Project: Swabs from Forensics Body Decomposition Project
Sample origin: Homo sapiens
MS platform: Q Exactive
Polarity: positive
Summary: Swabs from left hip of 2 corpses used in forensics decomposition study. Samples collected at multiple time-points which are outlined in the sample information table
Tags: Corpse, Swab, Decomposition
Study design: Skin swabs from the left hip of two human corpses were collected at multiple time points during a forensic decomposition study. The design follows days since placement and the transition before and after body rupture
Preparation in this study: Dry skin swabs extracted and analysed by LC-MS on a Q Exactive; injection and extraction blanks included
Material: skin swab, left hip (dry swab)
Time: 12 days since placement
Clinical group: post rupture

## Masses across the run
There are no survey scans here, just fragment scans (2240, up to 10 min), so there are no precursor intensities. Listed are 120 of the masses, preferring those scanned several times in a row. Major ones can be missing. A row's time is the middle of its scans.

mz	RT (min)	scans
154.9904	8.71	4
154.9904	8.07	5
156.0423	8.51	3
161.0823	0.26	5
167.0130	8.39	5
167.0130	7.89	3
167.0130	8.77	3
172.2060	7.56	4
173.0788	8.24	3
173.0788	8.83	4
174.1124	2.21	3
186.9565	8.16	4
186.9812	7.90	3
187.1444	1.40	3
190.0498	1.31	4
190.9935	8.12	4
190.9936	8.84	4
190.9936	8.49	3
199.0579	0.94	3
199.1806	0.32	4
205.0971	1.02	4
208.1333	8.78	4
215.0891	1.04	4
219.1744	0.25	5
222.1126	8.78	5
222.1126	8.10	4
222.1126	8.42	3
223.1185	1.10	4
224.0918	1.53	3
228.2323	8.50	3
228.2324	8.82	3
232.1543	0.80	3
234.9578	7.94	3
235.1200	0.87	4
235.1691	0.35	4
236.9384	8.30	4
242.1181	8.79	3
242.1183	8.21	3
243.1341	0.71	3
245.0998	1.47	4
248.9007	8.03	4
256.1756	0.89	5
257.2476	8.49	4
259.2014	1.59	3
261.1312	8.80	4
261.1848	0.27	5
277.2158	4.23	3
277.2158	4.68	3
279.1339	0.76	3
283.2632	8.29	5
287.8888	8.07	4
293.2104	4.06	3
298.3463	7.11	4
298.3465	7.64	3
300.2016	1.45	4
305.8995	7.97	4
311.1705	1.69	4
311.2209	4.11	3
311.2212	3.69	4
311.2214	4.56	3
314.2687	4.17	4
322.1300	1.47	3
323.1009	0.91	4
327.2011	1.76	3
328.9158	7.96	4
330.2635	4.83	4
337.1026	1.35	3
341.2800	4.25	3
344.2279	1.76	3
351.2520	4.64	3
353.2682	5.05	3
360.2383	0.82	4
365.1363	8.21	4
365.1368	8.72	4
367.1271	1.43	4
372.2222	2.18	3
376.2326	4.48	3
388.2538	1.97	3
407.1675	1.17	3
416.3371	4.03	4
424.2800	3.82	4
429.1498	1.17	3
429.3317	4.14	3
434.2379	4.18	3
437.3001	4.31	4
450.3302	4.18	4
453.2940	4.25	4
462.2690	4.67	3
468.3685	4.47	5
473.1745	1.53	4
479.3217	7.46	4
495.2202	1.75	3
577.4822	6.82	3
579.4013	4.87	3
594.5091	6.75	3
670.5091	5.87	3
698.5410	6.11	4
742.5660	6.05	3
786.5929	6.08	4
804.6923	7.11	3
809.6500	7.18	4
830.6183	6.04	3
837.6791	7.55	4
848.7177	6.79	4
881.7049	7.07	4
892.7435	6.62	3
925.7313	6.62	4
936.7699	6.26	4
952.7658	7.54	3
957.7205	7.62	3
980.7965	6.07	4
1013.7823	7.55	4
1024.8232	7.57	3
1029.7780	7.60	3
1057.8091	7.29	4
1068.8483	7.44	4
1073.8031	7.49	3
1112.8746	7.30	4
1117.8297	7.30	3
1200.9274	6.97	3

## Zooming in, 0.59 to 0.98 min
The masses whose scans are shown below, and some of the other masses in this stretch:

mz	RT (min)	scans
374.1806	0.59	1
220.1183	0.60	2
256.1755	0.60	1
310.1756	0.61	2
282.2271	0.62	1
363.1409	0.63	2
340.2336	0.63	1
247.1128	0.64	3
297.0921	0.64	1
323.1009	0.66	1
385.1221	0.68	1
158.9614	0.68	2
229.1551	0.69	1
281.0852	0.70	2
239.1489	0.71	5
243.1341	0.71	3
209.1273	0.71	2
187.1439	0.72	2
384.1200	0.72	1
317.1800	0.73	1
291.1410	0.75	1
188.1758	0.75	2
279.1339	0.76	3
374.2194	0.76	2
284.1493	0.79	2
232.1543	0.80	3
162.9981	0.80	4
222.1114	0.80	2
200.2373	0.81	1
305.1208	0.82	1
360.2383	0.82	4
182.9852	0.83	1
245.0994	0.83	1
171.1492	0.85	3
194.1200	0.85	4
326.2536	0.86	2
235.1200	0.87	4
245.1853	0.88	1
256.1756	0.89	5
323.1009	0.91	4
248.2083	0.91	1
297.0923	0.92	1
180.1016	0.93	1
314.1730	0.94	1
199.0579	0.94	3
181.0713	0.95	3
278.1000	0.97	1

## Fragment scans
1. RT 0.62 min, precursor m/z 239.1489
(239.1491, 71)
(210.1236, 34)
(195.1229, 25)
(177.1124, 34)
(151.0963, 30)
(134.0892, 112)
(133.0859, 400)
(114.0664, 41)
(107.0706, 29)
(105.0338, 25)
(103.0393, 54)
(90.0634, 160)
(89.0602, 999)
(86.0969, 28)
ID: Likely pentaethylene glycol, OCCOCCOCCOCCOCCO or a close isomer (C10H22O6, [M+H]+). Estimated probability 0.81. Likely class: Organooxygen compounds.
Annotated peaks:
- 89.0602: C4H9O2+
- 103.0393: C4H7O3+
- 239.1491: C10H23O6+ (precursor)
Chance of each structure for C10H22O6 [M+H]+:
- pentaethylene glycol, OCCOCCOCCOCCOCCO, p=39%
- not listed, p=61%

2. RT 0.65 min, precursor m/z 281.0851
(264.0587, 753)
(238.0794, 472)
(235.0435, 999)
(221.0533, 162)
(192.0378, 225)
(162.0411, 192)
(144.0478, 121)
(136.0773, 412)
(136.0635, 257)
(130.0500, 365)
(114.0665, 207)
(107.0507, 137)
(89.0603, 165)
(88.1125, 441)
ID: Tentative formulas, best first: C9H14N4NaO5+, score 0.22. Losses from the precursor: NH3 to 264.0587, HNCO to 238.0794, C2H6O to 235.0435. Low-mass fragments fit 130.0500 C5H8NO3+, 89.0603 C4H9O2+.

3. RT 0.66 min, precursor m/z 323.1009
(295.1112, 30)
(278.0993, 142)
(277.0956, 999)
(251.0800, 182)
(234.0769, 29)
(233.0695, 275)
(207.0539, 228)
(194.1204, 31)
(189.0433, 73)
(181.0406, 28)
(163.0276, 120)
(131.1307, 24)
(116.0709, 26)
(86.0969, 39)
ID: Reads as metal adduct ion. Estimated probability 0.51.

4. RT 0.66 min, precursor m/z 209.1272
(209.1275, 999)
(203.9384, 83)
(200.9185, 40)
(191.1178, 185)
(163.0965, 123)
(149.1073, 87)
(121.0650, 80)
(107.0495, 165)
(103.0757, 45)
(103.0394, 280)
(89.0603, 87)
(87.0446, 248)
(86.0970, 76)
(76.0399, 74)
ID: Tentative composition C9H18N2NaO2+. This ion alone may not settle the call. Estimated probability 0.81.
Annotated peaks:
- 76.0399: C2H6NO2+
- 86.0970: C5H12N+
- 87.0446: C4H7O2+
- 103.0757: C5H11O2+
- 107.0495: C7H7O+
- 121.0650: C8H9O+
- 149.1073: C9H13N2+
- 209.1275: C9H18N2NaO2+ (precursor)

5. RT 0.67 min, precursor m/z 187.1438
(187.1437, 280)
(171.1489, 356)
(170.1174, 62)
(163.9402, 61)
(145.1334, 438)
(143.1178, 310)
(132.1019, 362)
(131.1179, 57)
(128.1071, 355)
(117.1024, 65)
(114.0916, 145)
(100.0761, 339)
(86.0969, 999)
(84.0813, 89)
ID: Ion formula C9H19N2O2+; adduct and structure open. Estimated probability 0.99.
Annotated peaks:
- 84.0813: C5H10N+
- 86.0969: C5H12N+
- 100.0761: C5H10NO+ loss of C4H9NO
- 114.0916: C6H12NO+ loss of C3H7NO
- 117.1024: C5H13N2O+ loss of C4H6O
- 128.1071: C7H14NO+ loss of C2H5NO
- 131.1179: C6H15N2O+ loss of C3H4O
- 132.1019: C6H14NO2+ loss of C3H5N
- 143.1178: C7H15N2O+ loss of C2H4O
- 145.1334: C7H17N2O+ loss of C2H2O
- 170.1174: C9H16NO2+ loss of NH3
- 187.1437: C9H19N2O2+ (precursor)

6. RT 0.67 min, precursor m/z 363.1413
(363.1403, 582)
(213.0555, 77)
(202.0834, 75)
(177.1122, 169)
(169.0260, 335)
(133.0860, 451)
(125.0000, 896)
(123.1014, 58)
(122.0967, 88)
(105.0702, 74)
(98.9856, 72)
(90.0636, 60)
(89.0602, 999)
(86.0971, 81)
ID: Tentatively hexaethylene glycol monophosphate, O=P(O)(O)OCCOCCOCCOCCOCCOCCO (C12H27O10P, [M+H]+). Estimated probability 0.60. Likely class: Organic phosphoric acids and derivatives.
Annotated peaks:
- 89.0602: C4H9O2+
- 105.0702: C8H9+
- 125.0000: C2H6O4P+
- 169.0260: C4H10O5P+
- 177.1122: C8H17O4+
- 363.1403: C12H28O10P+ (precursor)
Chance of each structure for C12H27O10P [M+H]+:
- hexaethylene glycol monophosphate, O=P(O)(O)OCCOCCOCCOCCOCCOCCO, p=60%
- bis[2-[2-(2-hydroxyethoxy)ethoxy]ethyl] hydrogen phosphate, O=P(O)(OCCOCCOCCO)OCCOCCOCCO, p=10%
- not listed, p=30%

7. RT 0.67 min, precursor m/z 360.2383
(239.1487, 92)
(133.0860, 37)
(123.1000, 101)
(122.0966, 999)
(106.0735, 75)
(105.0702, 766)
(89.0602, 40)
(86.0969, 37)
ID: Tentative composition C18H34NO6+. Estimated probability 0.78.
Annotated peaks:
- 89.0602: C4H9O2+
- 105.0702: C8H9+
- 239.1487: C10H23O6+

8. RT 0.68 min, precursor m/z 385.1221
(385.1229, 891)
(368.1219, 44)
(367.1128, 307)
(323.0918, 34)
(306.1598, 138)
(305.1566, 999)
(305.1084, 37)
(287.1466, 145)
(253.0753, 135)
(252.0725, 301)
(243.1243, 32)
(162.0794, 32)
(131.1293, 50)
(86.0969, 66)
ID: Appears at about the same time as scan 6, and the two masses fit one molecule, C12H27O10P, as [M+H]+ there and [M+Na]+ here. Tentatively hexaethylene glycol monophosphate, O=P(O)(O)OCCOCCOCCOCCOCCOCCO (C12H27O10P, [M+Na]+). Estimated probability 0.69. Likely class: Organic phosphoric acids and derivatives.
Annotated peaks:
- 287.1466: C12H24NaO6+ loss of H3PO4
- 305.1566: C12H26NaO7+ loss of HPO3
- 367.1128: C12H25NaO9P+ loss of H2O
- 385.1229: C12H27NaO10P+ (precursor)
Chance of each structure for C12H27O10P [M+Na]+:
- hexaethylene glycol monophosphate, O=P(O)(O)OCCOCCOCCOCCOCCOCCO, p=69%
- not listed, p=31%

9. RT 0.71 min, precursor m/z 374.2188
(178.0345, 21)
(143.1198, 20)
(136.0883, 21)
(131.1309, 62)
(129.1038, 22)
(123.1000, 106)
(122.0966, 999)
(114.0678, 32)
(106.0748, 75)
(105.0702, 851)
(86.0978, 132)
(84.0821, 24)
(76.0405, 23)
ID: Tentative formulas, best first: C18H32NO7+, score 0.10. Low-mass fragments fit 122.0966 C8H12N+, 105.0702 C8H9+.

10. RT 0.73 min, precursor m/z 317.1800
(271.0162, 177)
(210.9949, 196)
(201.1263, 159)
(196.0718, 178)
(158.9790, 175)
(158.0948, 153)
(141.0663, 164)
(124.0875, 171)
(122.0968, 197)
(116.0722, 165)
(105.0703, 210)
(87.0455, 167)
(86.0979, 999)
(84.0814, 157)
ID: Low-mass fragments fit 122.0968 C8H12N+, 105.0703 C8H9+, 84.0814 C5H10N+.

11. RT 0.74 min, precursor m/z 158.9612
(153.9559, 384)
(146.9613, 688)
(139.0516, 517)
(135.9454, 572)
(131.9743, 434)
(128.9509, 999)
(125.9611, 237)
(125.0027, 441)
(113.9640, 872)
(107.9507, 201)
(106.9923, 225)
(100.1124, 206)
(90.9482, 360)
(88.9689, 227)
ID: Reads as inorganic or metal-containing ion. Estimated probability 0.80.

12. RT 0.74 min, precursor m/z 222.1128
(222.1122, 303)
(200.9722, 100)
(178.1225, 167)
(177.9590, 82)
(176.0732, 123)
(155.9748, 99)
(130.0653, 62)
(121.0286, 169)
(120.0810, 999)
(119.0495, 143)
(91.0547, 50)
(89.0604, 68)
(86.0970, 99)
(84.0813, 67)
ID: Likely formula C12H15NO3 ([M+H]+, ion C12H16NO3+). Estimated probability 0.93.
Annotated peaks:
- 84.0813: C5H10N+
- 86.0970: C5H12N+
- 91.0547: C7H7+
- 119.0495: C8H7O+
- 120.0810: C8H10N+
- 121.0286: C7H5O2+
- 130.0653: C9H8N+ loss of C3H8O3
- 178.1225: C11H16NO+ loss of CO2
- 222.1122: C12H16NO3+ (precursor)

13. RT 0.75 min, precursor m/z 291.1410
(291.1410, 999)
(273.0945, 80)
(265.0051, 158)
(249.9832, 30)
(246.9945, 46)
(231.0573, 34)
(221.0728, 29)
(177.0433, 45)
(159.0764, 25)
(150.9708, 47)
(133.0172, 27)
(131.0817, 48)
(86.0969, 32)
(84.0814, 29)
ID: Low-mass fragments fit 159.0764 C6H11N2O3+, 131.0817 C5H11N2O2+, 86.0969 C5H12N+, 84.0814 C5H10N+.

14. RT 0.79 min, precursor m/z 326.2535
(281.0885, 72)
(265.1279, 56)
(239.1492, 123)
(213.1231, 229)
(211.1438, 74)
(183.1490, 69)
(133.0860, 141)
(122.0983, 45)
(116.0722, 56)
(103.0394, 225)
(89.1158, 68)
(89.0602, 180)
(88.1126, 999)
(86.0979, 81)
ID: Low-mass fragments fit 103.0394 C4H7O3+, 89.0602 C4H9O2+, 88.1126 C5H14N+.

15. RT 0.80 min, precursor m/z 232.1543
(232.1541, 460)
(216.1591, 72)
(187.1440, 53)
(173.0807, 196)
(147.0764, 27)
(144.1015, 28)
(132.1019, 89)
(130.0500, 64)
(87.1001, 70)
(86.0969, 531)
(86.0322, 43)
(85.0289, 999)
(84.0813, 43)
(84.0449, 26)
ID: CAR 4:0, C11H21NO4, [M+H]+; acylcarnitine by its class-specific fragments.
Annotated peaks:
- 84.0813: C5H10N+
- 85.0289: C4H5O2+
- 86.0969: C5H12N+
- 130.0500: C5H8NO3+
- 132.1019: C6H14NO2+
- 173.0807: C8H13O4+ loss of C3H9N
- 232.1541: C11H22NO4+ (precursor)

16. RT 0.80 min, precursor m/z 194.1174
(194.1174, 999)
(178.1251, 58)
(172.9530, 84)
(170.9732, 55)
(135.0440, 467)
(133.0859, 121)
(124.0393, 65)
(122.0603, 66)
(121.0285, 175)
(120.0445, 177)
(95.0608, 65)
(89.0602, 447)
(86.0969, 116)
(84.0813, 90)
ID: Likely formula C11H15NO2 ([M+H]+, ion C11H16NO2+). Estimated probability 0.82.
Annotated peaks:
- 84.0813: C5H10N+
- 86.0969: C5H12N+
- 120.0445: C7H6NO+ loss of C4H10O
- 121.0285: C7H5O2+ loss of C4H11N
- 122.0603: C7H8NO+ loss of C4H8O
- 124.0393: C6H6NO2+ loss of C5H10
- 135.0440: C8H7O2+ loss of C3H9N
- 194.1174: C11H16NO2+ (precursor)

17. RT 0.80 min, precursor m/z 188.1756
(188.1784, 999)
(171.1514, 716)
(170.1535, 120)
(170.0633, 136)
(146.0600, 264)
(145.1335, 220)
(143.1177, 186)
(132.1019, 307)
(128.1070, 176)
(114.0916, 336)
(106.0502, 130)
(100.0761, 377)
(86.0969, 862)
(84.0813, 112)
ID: Losses from the precursor: C2H7N to 143.1177. Low-mass fragments fit 86.0969 C5H12N+, 84.0813 C5H10N+.

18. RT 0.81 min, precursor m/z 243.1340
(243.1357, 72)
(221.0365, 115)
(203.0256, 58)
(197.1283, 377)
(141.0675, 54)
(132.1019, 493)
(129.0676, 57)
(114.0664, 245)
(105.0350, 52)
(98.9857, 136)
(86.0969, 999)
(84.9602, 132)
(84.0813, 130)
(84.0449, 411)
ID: Ion formula C11H19N2O4+; adduct and structure open. Estimated probability 1.00. Likely class: Carboxylic acids and derivatives.
Annotated peaks:
- 84.0449: C4H6NO+
- 84.0813: C5H10N+
- 86.0969: C5H12N+
- 132.1019: C6H14NO2+
- 197.1283: C10H17N2O2+ loss of CH2O2
- 243.1357: C11H19N2O4+ (precursor)

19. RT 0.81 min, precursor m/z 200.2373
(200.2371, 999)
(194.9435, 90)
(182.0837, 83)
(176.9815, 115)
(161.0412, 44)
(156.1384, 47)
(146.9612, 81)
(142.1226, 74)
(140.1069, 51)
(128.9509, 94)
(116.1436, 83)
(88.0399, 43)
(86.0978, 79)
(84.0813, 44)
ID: Reads as inorganic or metal-containing ion. This scan alone may not settle the call. Estimated probability 0.78.

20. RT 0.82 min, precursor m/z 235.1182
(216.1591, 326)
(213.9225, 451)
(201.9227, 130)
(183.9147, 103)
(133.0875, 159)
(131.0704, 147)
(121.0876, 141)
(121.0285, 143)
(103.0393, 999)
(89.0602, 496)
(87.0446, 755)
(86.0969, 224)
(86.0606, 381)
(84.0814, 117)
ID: Losses from the precursor: C6H10O4 to 89.0602. Low-mass fragments fit 103.0393 C4H7O3+, 89.0602 C4H9O2+, 87.0446 C4H7O2+, 86.0969 C5H12N+, 86.0606 C4H8NO+, 84.0814 C5H10N+.

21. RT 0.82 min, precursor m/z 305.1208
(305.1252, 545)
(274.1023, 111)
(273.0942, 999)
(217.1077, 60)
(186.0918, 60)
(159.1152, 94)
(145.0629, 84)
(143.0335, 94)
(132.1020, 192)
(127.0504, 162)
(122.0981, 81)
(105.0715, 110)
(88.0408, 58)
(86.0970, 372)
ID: Low-mass fragments fit 127.0504 C5H7N2O2+, 86.0970 C5H12N+.

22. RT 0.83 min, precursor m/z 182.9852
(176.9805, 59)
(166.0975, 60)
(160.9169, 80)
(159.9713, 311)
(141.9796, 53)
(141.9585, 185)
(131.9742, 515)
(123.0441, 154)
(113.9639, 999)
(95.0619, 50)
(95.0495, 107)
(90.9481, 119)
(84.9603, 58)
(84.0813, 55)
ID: Reads as inorganic or metal-containing ion. Estimated probability 0.80.

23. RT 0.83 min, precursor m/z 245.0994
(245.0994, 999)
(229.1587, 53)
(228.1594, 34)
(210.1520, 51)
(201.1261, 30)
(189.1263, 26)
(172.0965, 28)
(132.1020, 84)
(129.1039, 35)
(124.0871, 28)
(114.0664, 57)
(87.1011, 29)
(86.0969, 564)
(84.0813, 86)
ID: Low-mass fragments fit 86.0969 C5H12N+.

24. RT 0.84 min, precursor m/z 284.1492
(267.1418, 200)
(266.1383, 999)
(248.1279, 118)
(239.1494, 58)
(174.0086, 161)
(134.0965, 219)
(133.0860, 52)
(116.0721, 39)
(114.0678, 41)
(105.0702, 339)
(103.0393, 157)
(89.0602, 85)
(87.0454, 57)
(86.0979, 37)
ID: Likely formula C14H21NO5 ([M+H]+, ion C14H22NO5+). Estimated probability 0.95.
Annotated peaks:
- 89.0602: C4H9O2+
- 103.0393: C4H7O3+
- 105.0702: C8H9+
- 134.0965: C9H12N+
- 248.1279: C14H18NO3+ loss of 2 H2O
- 266.1383: C14H20NO4+ loss of H2O
Chance of each structure for C14H21NO5 [M+H]+:
- 3,4,5,6-tetrahydroxy-2-(2-phenylethylamino)hexanal, O=CC(NCCc1ccccc1)C(O)C(O)C(O)CO, p=14%
- OCC1OC(O)(CNCCc2ccccc2)C(O)C1O (in silico), p=5%
- OC1COC(O)(CNCCc2ccccc2)C(O)C1O (in silico), p=5%
- OCC1(O)OC(CNCCc2ccccc2)C(O)C1O, p=3%
- not listed, p=73%

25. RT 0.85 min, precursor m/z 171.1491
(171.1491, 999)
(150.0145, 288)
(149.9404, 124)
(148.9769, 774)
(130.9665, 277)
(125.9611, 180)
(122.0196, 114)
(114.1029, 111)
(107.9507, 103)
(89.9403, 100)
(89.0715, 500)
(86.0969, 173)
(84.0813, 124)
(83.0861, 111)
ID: Tentative composition C9H19N2O+.

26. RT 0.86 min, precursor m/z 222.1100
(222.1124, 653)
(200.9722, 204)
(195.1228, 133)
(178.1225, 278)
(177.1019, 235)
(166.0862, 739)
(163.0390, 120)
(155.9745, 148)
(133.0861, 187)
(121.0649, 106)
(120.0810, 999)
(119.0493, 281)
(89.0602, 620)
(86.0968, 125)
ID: Low-mass fragments fit 89.0602 C4H9O2+, 86.0968 C5H12N+.

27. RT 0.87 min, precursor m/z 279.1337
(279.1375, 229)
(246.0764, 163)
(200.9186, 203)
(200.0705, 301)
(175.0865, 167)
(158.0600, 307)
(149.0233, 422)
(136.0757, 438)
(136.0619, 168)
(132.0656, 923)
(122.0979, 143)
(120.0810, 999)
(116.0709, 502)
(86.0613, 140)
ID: Tentative composition C14H19N2O4+. Estimated probability 0.58. Likely class: Carboxylic acids and derivatives.
Annotated peaks:
- 116.0709: C5H10NO2+
- 120.0810: C8H10N+
- 132.0656: C5H10NO3+
- 136.0757: C8H10NO+
- 149.0233: C8H5O3+
- 158.0600: C10H8NO+
- 175.0865: C10H11N2O+
- 200.0705: C12H10NO2+
- 279.1375: C14H19N2O4+ (precursor)
Chance of each structure for C14H18N2O4 [M+H]+:
- NC(Cc1ccccc1)C(=O)N1CC(O)CC1C(=O)O, p=48%
- not listed, p=52%

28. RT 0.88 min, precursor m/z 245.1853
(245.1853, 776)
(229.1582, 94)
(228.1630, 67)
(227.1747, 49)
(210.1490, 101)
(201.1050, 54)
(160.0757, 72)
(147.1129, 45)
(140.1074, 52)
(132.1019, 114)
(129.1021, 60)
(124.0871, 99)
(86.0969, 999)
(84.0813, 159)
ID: Likely formula C12H24N2O3 ([M+H]+, ion C12H25N2O3+). Estimated probability 0.90. Likely class: Carboxylic acids and derivatives.
Annotated peaks:
- 84.0813: C5H10N+
- 86.0969: C5H12N+
- 129.1021: C6H13N2O+
- 132.1019: C6H14NO2+
- 140.1074: C8H14NO+
- 147.1129: C6H15N2O2+ loss of C6H10O
- 210.1490: C12H20NO2+ loss of H2O + NH3
- 227.1747: C12H23N2O2+ loss of H2O
- 245.1853: C12H25N2O3+ (precursor)
Chance of each structure for C12H24N2O3 [M+H]+:
- Leucylleucine, CC(C)CC(N)C(=O)NC(CC(C)C)C(=O)O, p=10%
- H-Leu-Ile-OH, CCC(C)C(NC(=O)C(N)CC(C)C)C(=O)O, p=6%
- H-Ile-Leu-OH, CCC(C)C(N)C(=O)NC(CC(C)C)C(=O)O, p=3%
- not listed, p=81%

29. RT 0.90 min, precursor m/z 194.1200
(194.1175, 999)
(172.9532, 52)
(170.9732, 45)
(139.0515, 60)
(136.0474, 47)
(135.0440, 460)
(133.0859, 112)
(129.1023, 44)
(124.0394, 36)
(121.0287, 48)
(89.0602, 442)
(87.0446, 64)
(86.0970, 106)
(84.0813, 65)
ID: Likely formula C11H15NO2 ([M+H]+, ion C11H16NO2+). Estimated probability 0.86.
Annotated peaks:
- 84.0813: C5H10N+
- 86.0970: C5H12N+
- 87.0446: C4H7O2+
- 121.0287: C7H5O2+ loss of C4H11N
- 124.0394: C6H6NO2+ loss of C5H10
- 135.0440: C8H7O2+ loss of C3H9N
- 194.1175: C11H16NO2+ (precursor)

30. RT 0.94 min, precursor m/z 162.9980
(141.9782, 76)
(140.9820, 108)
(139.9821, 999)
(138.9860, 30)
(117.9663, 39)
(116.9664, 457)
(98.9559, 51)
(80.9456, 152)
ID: Reads as inorganic or metal-containing ion. Estimated probability 0.80.

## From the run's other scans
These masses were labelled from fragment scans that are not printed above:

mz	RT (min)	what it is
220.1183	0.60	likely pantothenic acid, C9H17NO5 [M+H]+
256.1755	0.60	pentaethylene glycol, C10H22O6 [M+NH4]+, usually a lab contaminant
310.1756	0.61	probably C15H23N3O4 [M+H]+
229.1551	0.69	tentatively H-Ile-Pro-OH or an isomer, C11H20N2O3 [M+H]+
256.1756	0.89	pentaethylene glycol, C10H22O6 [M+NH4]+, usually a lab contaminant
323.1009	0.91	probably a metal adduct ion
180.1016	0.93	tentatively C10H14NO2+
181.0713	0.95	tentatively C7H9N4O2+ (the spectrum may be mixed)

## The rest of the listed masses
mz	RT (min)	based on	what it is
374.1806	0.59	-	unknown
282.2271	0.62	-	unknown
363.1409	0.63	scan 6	tentatively hexaethylene glycol monophosphate, C12H27O10P [M+H]+, usually a lab contaminant
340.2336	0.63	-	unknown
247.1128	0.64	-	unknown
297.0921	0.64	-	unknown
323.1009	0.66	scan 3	probably a metal adduct ion
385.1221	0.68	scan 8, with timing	probably [M+Na]+ of the molecule that gives 363.1409 (tentatively hexaethylene glycol monophosphate), usually a lab contaminant
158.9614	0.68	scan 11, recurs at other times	probably an inorganic or metal-containing ion (perhaps background, or a peak's tail)
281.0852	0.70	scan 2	unknown
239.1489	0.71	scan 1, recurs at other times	likely pentaethylene glycol or an isomer, C10H22O6 [M+H]+, usually a lab contaminant (perhaps background, or a peak's tail)
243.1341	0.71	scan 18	C11H19N2O4+
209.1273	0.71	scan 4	tentatively C9H18N2NaO2+
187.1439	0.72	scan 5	C9H19N2O2+
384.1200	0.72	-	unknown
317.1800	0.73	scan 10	unknown
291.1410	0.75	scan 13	unknown
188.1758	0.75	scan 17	unknown
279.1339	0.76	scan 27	tentatively C14H19N2O4+
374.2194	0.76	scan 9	unknown
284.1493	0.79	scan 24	probably C14H21NO5 [M+H]+
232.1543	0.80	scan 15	CAR 4:0, C11H21NO4 [M+H]+
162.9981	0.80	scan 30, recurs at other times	probably an inorganic or metal-containing ion (perhaps background, or a peak's tail)
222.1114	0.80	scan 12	probably C12H15NO3 [M+H]+
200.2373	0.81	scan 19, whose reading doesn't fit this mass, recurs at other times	unknown (perhaps background, or a peak's tail)
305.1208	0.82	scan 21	unknown
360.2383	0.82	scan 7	tentatively C18H34NO6+
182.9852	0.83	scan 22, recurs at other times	probably an inorganic or metal-containing ion (perhaps background, or a peak's tail)
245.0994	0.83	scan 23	unknown
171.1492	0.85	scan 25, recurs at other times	tentatively C9H19N2O+ (perhaps background, or a peak's tail)
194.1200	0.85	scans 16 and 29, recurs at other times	probably C11H15NO2 [M+H]+ (perhaps background, or a peak's tail)
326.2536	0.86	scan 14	unknown
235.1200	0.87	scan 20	unknown
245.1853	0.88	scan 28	probably C12H24N2O3 [M+H]+
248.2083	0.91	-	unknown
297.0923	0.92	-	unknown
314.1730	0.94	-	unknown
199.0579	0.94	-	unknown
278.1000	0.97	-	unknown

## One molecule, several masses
- At 0.63 min, 2 masses probably come from one molecule, tentatively hexaethylene glycol monophosphate (C12H27O10P), usually a lab contaminant: 363.1409 [M+H]+ and 385.1221 [M+Na]+.